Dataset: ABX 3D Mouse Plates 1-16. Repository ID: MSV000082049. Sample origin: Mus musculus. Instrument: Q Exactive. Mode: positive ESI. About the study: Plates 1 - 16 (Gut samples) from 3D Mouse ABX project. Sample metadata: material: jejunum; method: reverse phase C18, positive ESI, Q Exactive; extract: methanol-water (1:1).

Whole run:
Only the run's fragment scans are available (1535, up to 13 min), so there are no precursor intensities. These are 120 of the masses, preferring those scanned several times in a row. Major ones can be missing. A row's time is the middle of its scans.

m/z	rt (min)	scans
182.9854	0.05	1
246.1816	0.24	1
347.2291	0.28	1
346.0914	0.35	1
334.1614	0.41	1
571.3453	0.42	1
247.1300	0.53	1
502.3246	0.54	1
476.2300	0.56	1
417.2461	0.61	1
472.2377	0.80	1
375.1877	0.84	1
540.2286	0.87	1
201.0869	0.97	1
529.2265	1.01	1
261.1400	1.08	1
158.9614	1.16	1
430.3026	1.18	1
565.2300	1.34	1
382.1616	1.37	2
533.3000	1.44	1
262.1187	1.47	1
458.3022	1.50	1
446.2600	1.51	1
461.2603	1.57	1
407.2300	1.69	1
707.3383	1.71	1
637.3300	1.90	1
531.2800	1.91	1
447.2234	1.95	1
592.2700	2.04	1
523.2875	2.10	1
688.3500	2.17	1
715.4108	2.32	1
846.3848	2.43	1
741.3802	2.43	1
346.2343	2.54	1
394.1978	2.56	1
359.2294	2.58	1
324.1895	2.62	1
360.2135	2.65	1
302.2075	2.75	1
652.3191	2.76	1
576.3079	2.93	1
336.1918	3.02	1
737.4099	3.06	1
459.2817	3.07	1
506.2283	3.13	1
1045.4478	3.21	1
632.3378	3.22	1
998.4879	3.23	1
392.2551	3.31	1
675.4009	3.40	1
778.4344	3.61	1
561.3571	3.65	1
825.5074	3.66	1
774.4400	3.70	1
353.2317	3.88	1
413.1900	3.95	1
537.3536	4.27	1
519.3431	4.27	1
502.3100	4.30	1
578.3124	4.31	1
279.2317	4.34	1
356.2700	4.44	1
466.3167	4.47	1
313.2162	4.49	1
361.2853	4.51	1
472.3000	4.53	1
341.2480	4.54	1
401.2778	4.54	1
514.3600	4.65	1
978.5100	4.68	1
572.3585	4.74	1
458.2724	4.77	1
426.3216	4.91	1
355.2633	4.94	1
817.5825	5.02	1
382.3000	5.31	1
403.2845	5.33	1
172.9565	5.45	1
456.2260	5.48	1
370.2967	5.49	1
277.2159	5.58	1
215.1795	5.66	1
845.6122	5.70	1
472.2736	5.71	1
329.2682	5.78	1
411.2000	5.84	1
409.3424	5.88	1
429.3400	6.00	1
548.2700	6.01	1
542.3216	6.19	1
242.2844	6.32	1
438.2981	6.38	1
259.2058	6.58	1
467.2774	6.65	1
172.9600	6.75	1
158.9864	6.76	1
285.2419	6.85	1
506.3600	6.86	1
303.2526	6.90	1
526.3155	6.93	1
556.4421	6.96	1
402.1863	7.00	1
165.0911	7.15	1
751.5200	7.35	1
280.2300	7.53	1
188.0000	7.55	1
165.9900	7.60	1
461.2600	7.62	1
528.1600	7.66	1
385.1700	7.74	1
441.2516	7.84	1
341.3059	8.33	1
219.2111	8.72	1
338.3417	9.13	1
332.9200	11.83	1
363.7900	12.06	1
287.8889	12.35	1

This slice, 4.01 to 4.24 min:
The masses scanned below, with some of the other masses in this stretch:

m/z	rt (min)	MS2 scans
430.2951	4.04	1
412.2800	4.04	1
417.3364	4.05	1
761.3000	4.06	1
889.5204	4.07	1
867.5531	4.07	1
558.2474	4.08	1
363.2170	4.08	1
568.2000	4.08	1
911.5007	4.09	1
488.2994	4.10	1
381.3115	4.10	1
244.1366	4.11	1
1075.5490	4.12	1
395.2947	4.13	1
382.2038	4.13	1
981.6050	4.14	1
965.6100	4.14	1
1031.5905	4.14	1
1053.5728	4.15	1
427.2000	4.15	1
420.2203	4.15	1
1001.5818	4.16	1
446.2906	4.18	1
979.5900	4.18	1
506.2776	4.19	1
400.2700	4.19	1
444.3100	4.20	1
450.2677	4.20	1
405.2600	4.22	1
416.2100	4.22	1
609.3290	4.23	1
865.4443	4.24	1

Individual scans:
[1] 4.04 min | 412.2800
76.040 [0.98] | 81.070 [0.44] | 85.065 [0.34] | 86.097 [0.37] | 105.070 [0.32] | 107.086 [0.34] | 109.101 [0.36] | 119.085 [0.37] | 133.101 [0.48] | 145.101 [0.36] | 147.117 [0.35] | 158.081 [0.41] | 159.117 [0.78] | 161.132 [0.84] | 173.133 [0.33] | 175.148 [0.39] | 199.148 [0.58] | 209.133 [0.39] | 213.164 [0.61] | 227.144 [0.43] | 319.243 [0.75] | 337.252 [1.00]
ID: Fragments with one fitting formula: 173.133 C13H17+, 161.132 C12H17+, 159.117 C12H15+, 158.081 C7H12NO3+, 147.117 C11H15+, 145.101 C11H13+, 133.101 C10H13+, 119.085 C9H11+, 109.101 C8H13+, 107.086 C8H11+, 105.070 C8H9+, 86.097 C5H12N+, 85.065 C5H9O+, 81.070 C6H9+, 76.040 C2H6NO2+. Possible markers: 86.097 (leucine or isoleucine immonium). No formula scored well. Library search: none.

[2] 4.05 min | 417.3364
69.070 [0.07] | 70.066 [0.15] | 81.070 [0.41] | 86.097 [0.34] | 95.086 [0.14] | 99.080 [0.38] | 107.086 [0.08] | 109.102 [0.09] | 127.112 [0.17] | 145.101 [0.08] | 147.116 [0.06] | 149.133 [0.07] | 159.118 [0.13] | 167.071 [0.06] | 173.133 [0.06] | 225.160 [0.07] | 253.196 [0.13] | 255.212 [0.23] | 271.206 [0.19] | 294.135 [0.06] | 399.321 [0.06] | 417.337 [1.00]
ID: Fragments with one fitting formula: 173.133 C13H17+, 167.071 C9H11O3+, 159.118 C12H15+, 149.133 C11H17+, 145.101 C11H13+, 127.112 C8H15O+, 109.102 C8H13+, 107.086 C8H11+, 99.080 C6H11O+, 95.086 C7H11+, 86.097 C5H12N+, 81.070 C6H9+, 70.066 C4H8N+, 69.070 C5H9+. Possible markers: 86.097 (leucine or isoleucine immonium), 70.066 (proline immonium). No formula scored well. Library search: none.

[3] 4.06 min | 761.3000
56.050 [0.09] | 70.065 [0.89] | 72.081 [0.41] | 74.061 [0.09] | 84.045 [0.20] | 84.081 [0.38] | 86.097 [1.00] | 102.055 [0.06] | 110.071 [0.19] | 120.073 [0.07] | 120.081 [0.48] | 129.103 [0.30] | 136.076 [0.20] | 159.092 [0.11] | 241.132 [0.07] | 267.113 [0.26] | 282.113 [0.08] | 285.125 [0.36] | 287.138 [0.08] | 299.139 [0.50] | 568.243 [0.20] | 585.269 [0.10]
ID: [M+H]+ of C39H44N4O12; a weak lead is C=CC1=C(C)C(=CC2=NC(Cc3[nH]c(C=C4NC(=O)C(C)=C4C=C)c(C)c3CCC(=O)OC3OC(C(=O)O)C(O)C(O)C3O)C(CCC(=O)O)=C2C)NC1=O or something close to it. (p = 0.50).
Possible structures for C39H44N4O12 [M+H]+ (probability):
  0.24 C=CC1=C(C)C(=CC2=NC(Cc3[nH]c(C=C4NC(=O)C(C)=C4C=C)c(C)c3CCC(=O)OC3OC(C(=O)O)C(O)C(O)C3O)C(CCC(=O)O)=C2C)NC1=O
  0.21 Bilirubin glucuronide, C=CC1=C(C)C(=Cc2[nH]c(Cc3[nH]c(C=C4NC(=O)C(C)=C4C=C)c(C)c3CCC(=O)O)c(CCC(=O)OC3OC(C(=O)O)C(O)C(O)C3O)c2C)NC1=O
  0.04 C=CC1=C(C)C(=Cc2[nH]c(Cc3[nH]c(C=C4NC(=O)C(C)=C4C=C)c(C)c3CCC(=O)OC3C(O)C(O)OC(C(=O)O)C3O)c(CCC(=O)O)c2C)NC1=O
  0.04 C=CC1=C(C)C(=Cc2[nH]c(Cc3[nH]c(C=C4NC(=O)C(C)=C4C=C)c(C)c3CCC(=O)O)c(CCC(=O)OC3C(O)C(O)OC(C(=O)O)C3O)c2C)NC1=O
  0.47 not listed
Peak formulas, by exact mass:
  56.050: C3H6N+
  70.065: C4H8N+
  72.081: C4H10N+
  74.061: C3H8NO+
  84.045: C4H6NO+
  84.081: C5H10N+
  86.097: C5H12N+
  102.055: C4H8NO2+
  110.071: C5H8N3+
  120.081: C8H10N+
  129.103: C6H13N2O+
  136.076: C8H10NO+
  159.092: C10H11N2+
  267.113: C16H15N2O2+
  282.113: C17H16NO3+
  285.125: C16H17N2O3+
  299.139: C17H19N2O3+
  568.243: C33H34N3O6+
  585.269: C32H41O10+

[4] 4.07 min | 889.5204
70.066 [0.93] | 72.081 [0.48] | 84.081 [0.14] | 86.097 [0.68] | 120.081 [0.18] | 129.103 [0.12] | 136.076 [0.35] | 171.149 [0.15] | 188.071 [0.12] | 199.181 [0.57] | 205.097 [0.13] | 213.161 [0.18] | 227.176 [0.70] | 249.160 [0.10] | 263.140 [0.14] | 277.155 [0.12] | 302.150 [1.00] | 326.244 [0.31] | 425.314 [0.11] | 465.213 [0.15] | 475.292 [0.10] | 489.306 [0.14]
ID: [M+H]+ of C47H68N8O9; a weak lead is CC(C)CC(N)C(=O)NC(CC(C)C)C(=O)NC(C(=O)NC(C(=O)NC(Cc1ccc(O)cc1)C(=O)N1CCCC1C(=O)NC(Cc1c[nH]c2ccccc12)C(=O)O)C(C)C)C(C)C or something close to it. (p = 0.63).
Peak formulas, by exact mass:
  70.066: C4H8N+
  72.081: C4H10N+
  84.081: C5H10N+
  86.097: C5H12N+
  120.081: C8H10N+
  129.103: C6H13N2O+
  136.076: C8H10NO+
  171.149: C9H19N2O+
  188.071: C11H10NO2+
  199.181: C11H23N2O+
  205.097: C11H13N2O2+
  213.161: C11H21N2O2+
  227.176: C12H23N2O2+
  249.160: C14H21N2O2+
  263.140: C14H19N2O3+
  277.155: C15H21N2O3+
  302.150: C16H20N3O3+
  326.244: C17H32N3O3+

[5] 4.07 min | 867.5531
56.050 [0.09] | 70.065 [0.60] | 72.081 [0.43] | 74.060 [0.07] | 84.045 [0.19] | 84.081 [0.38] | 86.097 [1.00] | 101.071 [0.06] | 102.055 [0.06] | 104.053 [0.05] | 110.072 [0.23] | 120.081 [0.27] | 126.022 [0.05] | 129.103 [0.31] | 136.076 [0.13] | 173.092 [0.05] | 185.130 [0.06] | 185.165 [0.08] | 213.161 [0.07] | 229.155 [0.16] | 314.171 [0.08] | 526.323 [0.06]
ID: Fragments with one fitting formula: 173.092 C7H13N2O3+, 136.076 C8H10NO+, 129.103 C6H13N2O+, 120.081 C8H10N+, 110.072 C5H8N3+, 102.055 C4H8NO2+, 101.071 C4H9N2O+, 86.097 C5H12N+, 84.081 C5H10N+, 84.045 C4H6NO+, 74.060 C3H8NO+, 72.081 C4H10N+, 70.065 C4H8N+, 56.050 C3H6N+. Possible markers: 120.081 (phenylalanine immonium), 110.072 (histidine immonium), 86.097 (leucine or isoleucine immonium). No formula scored well. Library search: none.

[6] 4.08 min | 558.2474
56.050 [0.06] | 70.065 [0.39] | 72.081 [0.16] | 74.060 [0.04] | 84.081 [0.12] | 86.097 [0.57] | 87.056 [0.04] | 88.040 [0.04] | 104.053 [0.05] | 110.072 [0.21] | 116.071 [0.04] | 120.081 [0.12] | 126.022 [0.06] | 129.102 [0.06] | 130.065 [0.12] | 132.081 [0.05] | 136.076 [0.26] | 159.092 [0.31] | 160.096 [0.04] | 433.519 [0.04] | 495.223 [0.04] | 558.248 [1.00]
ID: Fragments with one fitting formula: 159.092 C10H11N2+, 136.076 C8H10NO+, 132.081 C9H10N+, 130.065 C9H8N+, 129.102 C6H13N2O+, 120.081 C8H10N+, 116.071 C5H10NO2+, 110.072 C5H8N3+, 88.040 C3H6NO2+, 87.056 C3H7N2O+, 86.097 C5H12N+, 84.081 C5H10N+, 74.060 C3H8NO+, 72.081 C4H10N+, 70.065 C4H8N+, 56.050 C3H6N+. Possible markers: 159.092 (tryptophan immonium), 136.076 (tyrosine immonium), 130.065 (indole methylene). No formula scored well. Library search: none.

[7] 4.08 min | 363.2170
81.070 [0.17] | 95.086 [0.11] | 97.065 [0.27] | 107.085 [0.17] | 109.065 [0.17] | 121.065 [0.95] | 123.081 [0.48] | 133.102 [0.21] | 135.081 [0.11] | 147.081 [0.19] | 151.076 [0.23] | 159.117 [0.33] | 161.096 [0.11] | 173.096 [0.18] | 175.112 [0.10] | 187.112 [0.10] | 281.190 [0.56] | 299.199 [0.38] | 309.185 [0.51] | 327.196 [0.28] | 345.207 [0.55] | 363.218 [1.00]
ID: Composition C21H31O5+; not identified further. (p = 1.00).
Peak formulas, by exact mass:
  81.070: C6H9+
  95.086: C7H11+
  97.065: C6H9O+
  107.085: C8H11+
  109.065: C7H9O+
  121.065: C8H9O+
  123.081: C8H11O+
  133.102: C10H13+
  135.081: C9H11O+
  147.081: C10H11O+
  151.076: C9H11O2+
  159.117: C12H15+
  161.096: C11H13O+
  173.096: C12H13O+
  175.112: C12H15O+
  187.112: C13H15O+
  281.190: C20H25O+
  309.185: C21H25O2+ loss of 3 H2O
  327.196: C21H27O3+ loss of 2 H2O
  345.207: C21H29O4+ loss of H2O
  363.218: C21H31O5+ precursor

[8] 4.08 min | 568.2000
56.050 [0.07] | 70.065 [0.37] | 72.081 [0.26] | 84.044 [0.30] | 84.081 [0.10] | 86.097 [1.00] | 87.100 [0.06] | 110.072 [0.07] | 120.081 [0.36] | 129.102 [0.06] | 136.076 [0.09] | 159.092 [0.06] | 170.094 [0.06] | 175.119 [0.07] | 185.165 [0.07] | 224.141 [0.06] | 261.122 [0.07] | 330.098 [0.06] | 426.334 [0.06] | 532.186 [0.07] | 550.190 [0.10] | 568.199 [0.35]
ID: Neutral losses: H2O to 550.190. Fragments with one fitting formula: 159.092 C10H11N2+, 136.076 C8H10NO+, 129.102 C6H13N2O+, 120.081 C8H10N+, 110.072 C5H8N3+, 86.097 C5H12N+, 84.081 C5H10N+, 84.044 C4H6NO+, 72.081 C4H10N+, 70.065 C4H8N+, 56.050 C3H6N+. Possible markers: 120.081 (phenylalanine immonium), 86.097 (leucine or isoleucine immonium), 84.044 (glutamate or glutamine fragment). Formula candidates: C21H34N3O15+ 0.13. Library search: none.

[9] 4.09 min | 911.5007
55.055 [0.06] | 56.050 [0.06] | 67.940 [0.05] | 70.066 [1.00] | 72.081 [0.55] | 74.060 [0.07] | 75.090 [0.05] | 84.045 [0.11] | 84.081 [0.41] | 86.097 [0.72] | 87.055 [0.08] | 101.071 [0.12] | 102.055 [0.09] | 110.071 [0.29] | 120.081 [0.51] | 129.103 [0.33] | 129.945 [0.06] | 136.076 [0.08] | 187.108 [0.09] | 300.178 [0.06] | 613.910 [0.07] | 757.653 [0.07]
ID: Appears at about the same time as scan 4, and together they fit one molecule, C47H68N8O9, as [M+H]+ there and [M+Na]+ here. [M+Na]+ of C47H68N8O9; a weak lead is CC(C)CC(N)C(=O)NC(CC(C)C)C(=O)NC(C(=O)NC(C(=O)NC(Cc1ccc(O)cc1)C(=O)N1CCCC1C(=O)NC(Cc1c[nH]c2ccccc12)C(=O)O)C(C)C)C(C)C or something close to it. This ion alone may not settle the call. (p = 0.56).
Peak formulas, by exact mass:
  55.055: C4H7+
  56.050: C3H6N+
  70.066: C4H8N+
  72.081: C4H10N+
  74.060: C3H8NO+
  84.045: C4H6NO+
  84.081: C5H10N+
  86.097: C5H12N+
  87.055: C3H7N2O+
  101.071: C4H9N2O+
  102.055: C4H8NO2+
  110.071: C5H8N3+
  120.081: C8H10N+
  129.103: C6H13N2O+
  136.076: C8H10NO+
  187.108: C8H15N2O3+

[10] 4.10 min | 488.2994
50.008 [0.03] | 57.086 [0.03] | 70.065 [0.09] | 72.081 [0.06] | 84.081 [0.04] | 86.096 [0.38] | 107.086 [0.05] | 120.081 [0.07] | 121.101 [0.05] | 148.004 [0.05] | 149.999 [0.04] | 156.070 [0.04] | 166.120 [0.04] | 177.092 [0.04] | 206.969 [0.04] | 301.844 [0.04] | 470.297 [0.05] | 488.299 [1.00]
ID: Fragments with one fitting formula: 121.101 C9H13+, 120.081 C8H10N+, 107.086 C8H11+, 86.096 C5H12N+, 84.081 C5H10N+, 72.081 C4H10N+, 70.065 C4H8N+. Possible markers: 120.081 (phenylalanine immonium), 86.096 (leucine or isoleucine immonium), 70.065 (proline immonium). No formula scored well. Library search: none.

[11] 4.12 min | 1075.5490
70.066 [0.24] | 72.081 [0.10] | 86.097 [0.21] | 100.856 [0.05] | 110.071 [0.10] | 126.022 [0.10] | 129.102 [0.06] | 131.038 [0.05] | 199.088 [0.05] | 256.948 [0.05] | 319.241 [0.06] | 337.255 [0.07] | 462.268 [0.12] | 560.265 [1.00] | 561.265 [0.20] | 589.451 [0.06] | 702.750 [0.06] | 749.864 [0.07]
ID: Fragments with one fitting formula: 129.102 C6H13N2O+, 110.071 C5H8N3+, 86.097 C5H12N+, 72.081 C4H10N+, 70.066 C4H8N+. Possible markers: 86.097 (leucine or isoleucine immonium), 70.066 (proline immonium). No formula scored well. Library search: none.

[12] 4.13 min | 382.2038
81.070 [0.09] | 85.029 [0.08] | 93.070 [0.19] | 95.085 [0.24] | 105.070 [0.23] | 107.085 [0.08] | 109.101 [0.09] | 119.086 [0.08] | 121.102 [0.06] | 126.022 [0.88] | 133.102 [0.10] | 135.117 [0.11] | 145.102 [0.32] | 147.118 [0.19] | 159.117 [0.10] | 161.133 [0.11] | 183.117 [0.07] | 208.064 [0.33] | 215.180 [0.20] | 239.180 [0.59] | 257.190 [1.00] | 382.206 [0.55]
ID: Composition C20H32NO4S+; not identified further. (p = 0.95). Likely class: Fatty Acyls.
Peak formulas, by exact mass:
  81.070: C6H9+
  85.029: C4H5O2+
  93.070: C7H9+
  95.085: C7H11+
  105.070: C8H9+
  107.085: C8H11+
  109.101: C8H13+
  119.086: C9H11+
  121.102: C9H13+
  126.022: C2H8NO3S+
  133.102: C10H13+
  135.117: C10H15+
  145.102: C11H13+
  147.118: C11H15+
  159.117: C12H15+
  161.133: C12H17+
  183.117: C14H15+
  208.064: C7H14NO4S+
  215.180: C16H23+
  239.180: C18H23+
  257.190: C18H25O+
  382.206: C20H32NO4S+ precursor

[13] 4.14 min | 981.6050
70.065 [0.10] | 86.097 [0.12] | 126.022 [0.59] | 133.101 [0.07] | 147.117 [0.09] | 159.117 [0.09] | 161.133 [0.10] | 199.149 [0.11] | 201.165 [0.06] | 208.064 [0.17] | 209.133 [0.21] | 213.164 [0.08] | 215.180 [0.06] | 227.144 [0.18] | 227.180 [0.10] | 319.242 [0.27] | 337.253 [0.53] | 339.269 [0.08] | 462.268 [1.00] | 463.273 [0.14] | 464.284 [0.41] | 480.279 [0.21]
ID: Fragments with one fitting formula: 161.133 C12H17+, 159.117 C12H15+, 147.117 C11H15+, 133.101 C10H13+, 86.097 C5H12N+, 70.065 C4H8N+. No formula scored well. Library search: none.

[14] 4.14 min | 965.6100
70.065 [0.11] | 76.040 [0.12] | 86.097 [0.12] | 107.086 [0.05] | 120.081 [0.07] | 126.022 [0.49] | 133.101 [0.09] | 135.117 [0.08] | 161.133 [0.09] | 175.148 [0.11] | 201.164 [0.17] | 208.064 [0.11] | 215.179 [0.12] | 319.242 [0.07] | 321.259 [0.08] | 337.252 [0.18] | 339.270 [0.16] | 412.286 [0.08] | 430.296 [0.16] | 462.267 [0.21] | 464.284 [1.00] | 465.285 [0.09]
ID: Fragments with one fitting formula: 161.133 C12H17+, 135.117 C10H15+, 133.101 C10H13+, 120.081 C8H10N+, 86.097 C5H12N+, 76.040 C2H6NO2+, 70.065 C4H8N+. No formula scored well. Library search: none.

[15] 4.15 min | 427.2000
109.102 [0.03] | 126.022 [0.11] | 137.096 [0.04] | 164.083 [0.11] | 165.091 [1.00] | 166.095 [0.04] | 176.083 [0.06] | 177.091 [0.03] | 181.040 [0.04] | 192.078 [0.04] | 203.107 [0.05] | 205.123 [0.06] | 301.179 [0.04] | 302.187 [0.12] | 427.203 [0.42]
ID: Formula candidates: C20H32N2O6P+ 0.13. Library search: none.

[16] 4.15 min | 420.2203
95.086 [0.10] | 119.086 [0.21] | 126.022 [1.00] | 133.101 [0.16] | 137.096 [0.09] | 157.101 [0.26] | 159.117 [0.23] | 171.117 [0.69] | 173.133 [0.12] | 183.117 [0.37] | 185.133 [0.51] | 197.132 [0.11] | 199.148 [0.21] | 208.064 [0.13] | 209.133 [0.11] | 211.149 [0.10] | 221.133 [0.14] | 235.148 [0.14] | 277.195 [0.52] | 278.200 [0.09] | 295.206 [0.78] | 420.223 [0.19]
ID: Formula candidates: C23H34NO4S+ 0.88. Top candidate: [M+H]+ of C23H33NO4S. Assuming C23H34NO4S+: assigned product ions: 295.206 C21H27O+, 277.195 C21H25+, 235.148 C18H19+, 221.133 C17H17+, 211.149 C16H19+, 209.133 C16H17+, 208.064 C7H14NO4S+, 199.148 C15H19+, 197.132 C15H17+, 185.133 C14H17+, 183.117 C14H15+, 173.133 C13H17+, 171.117 C13H15+, 159.117 C12H15+, 157.101 C12H13+, 137.096 C9H13O+, 133.101 C10H13+, 126.022 C2H8NO3S+, 119.086 C9H11+, 95.086 C7H11+. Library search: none.

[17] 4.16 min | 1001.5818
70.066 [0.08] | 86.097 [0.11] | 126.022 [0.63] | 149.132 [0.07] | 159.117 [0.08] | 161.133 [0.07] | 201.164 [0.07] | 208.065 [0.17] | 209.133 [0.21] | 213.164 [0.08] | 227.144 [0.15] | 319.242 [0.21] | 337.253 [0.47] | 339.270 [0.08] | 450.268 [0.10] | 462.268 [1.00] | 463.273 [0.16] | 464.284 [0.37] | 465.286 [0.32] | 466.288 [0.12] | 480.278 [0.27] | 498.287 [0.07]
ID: Fragments with one fitting formula: 161.133 C12H17+, 159.117 C12H15+, 149.132 C11H17+, 86.097 C5H12N+, 70.066 C4H8N+. No formula scored well. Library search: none.

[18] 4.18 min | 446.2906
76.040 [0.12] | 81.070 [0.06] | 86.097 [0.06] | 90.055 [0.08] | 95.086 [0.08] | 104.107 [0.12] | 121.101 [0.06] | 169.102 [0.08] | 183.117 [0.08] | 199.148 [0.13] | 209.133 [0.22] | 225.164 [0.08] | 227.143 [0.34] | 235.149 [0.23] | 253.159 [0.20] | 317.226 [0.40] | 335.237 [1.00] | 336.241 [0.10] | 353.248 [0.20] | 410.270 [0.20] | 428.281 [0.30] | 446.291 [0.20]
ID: Level 3: related to the [M+H-H2O]+ ion of glycocholic acid, CC(CCC(=O)NCC(=O)O)C1CCC2C3C(O)CC4CC(O)CCC4(C)C3CC(O)C12C, with -H2 (-2.0157 Da). Ion formula C26H40NO5+. The scaffold is a hypothesis.
Peak formulas, by exact mass:
  76.040: C2H6NO2+
  81.070: C6H9+
  95.086: C7H11+
  121.101: C9H13+
  169.102: C13H13+
  183.117: C14H15+
  199.148: C15H19+
  209.133: C16H17+
  225.164: C17H21+
  227.143: C16H19O+
  235.149: C18H19+
  253.159: C18H21O+
  317.226: C24H29+
  335.237: C24H31O+
  353.248: C24H33O2+ loss of C2H7NO3
  410.270: C26H36NO3+ loss of 2 H2O
  428.281: C26H38NO4+ loss of H2O
  446.291: C26H40NO5+ precursor

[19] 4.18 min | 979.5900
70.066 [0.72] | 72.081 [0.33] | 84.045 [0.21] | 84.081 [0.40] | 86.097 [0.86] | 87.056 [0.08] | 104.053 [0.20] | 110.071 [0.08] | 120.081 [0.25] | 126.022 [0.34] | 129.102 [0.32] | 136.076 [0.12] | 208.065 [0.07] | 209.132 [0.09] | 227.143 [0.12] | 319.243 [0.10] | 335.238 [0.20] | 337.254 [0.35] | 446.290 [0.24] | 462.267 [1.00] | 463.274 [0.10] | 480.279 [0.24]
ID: Fragments with one fitting formula: 136.076 C8H10NO+, 129.102 C6H13N2O+, 120.081 C8H10N+, 110.071 C5H8N3+, 87.056 C3H7N2O+, 86.097 C5H12N+, 84.081 C5H10N+, 84.045 C4H6NO+, 72.081 C4H10N+, 70.066 C4H8N+. Possible markers: 120.081 (phenylalanine immonium), 86.097 (leucine or isoleucine immonium), 84.081 (lysine or pipecolate immonium). No formula scored well. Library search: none.

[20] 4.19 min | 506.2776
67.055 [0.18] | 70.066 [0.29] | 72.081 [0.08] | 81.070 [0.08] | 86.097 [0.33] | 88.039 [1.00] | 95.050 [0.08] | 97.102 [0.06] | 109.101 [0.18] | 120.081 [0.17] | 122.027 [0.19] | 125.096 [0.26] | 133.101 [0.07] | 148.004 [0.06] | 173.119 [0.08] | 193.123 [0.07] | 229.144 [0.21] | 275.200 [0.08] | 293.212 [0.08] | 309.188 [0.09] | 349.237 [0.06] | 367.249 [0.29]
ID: Tentative composition C27H40NO8+. This spectrum alone may not be enough to confirm it. (p = 0.56).
Peak formulas, by exact mass:
  67.055: C5H7+
  70.066: C4H8N+
  72.081: C4H10N+
  81.070: C6H9+
  86.097: C5H12N+
  88.039: C3H6NO2+
  95.050: C6H7O+
  97.102: C7H13+
  109.101: C8H13+
  120.081: C8H10N+
  125.096: C8H13O+
  133.101: C10H13+
  193.123: C12H17O2+
  229.144: C12H21O4+
  275.200: C18H27O2+
  293.212: C18H29O3+
  349.237: C21H33O4+
  367.249: C21H35O5+

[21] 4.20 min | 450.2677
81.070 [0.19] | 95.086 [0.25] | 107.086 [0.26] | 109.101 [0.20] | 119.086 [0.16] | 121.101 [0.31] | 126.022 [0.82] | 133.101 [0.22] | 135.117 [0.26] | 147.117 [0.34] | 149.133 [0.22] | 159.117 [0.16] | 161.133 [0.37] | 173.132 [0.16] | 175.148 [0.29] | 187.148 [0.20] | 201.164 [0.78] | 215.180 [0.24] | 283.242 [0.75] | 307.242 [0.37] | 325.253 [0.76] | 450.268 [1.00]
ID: [M+H-2H2O]+ of C25H43NO6S; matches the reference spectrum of C(C)(CC(=O)NCCS(=O)(=O)O)C1CCC2C3C(O)CC4CC(O)CCC4(C)C3CCC12C.
Peak formulas, by exact mass:
  107.086: C8H11+
  109.101: C8H13+
  119.086: C9H11+
  121.101: C9H13+
  126.022: C2H8NO3S+
  133.101: C10H13+
  135.117: C10H15+
  147.117: C11H15+
  149.133: C11H17+
  159.117: C12H15+
  161.133: C12H17+
  173.132: C13H17+
  175.148: C13H19+
  187.148: C14H19+
  201.164: C15H21+
  215.180: C16H23+
  283.242: C21H31+
  307.242: C23H31+
  325.253: C23H33O+
  450.268: C25H40NO4S+ precursor

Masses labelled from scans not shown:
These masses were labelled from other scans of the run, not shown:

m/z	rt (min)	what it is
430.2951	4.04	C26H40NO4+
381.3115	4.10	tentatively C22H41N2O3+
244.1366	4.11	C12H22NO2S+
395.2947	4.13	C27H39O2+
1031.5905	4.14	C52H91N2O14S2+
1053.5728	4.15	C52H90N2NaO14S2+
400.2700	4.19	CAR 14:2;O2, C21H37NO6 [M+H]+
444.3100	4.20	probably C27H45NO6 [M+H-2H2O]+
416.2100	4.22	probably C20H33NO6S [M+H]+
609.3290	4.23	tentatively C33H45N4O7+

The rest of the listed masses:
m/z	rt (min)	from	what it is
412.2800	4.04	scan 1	unassigned
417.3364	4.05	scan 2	unassigned
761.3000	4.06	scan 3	tentatively C=CC1=C(C)C(=CC2=NC(Cc3[nH]c(C=C4NC(=O)C(C)=C4C=C)c(C)c3CCC(=O)OC3OC(C(=O)O)C(O)C(O)C3O)C(CCC(=O)O)=C2C)NC1=O or an isomer, C39H44N4O12 [M+H]+
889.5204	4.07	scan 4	tentatively CC(C)CC(N)C(=O)NC(CC(C)C)C(=O)NC(C(=O)NC(C(=O)NC(Cc1ccc(O)cc1)C(=O)N1CCCC1C(=O)NC(Cc1c[nH]c2ccccc12)C(=O)O)C(C)C)C(C)C or an isomer, C47H68N8O9 [M+H]+
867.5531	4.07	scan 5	unassigned
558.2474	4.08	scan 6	unassigned
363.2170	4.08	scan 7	C21H31O5+
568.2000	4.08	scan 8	unassigned
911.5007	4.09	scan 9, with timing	probably [M+Na]+ of the molecule that gives 889.5204 (C47H68N8O9)
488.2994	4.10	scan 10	unassigned
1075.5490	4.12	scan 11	unassigned
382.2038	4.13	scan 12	C20H32NO4S+
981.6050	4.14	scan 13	unassigned
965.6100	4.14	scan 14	unassigned
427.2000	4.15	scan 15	unassigned
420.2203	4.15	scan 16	unassigned
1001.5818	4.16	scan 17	unassigned
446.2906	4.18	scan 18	C26H40NO5+
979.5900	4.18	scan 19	unassigned
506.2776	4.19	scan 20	tentatively C27H40NO8+
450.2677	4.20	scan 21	putatively CC(CC(=O)NCCS(=O)(=O)O)C1CCC2C3C(O)CC4CC(O)CCC4(C)C3CCC12C, C25H43NO6S [M+H-2H2O]+
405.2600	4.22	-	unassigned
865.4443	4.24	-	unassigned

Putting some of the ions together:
- At 4.07 min, 2 masses probably come from one molecule, tentatively CC(C)CC(N)C(=O)NC(CC(C)C)C(=O)NC(C(=O)NC(C(=O)NC(Cc1ccc(O)cc1)C(=O)N1CCCC1C(=O)NC(Cc1c[nH]c2ccccc12)C(=O)O)C(C)C)C(C)C or an isomer (C47H68N8O9): 889.5204 [M+H]+ and 911.5007 [M+Na]+.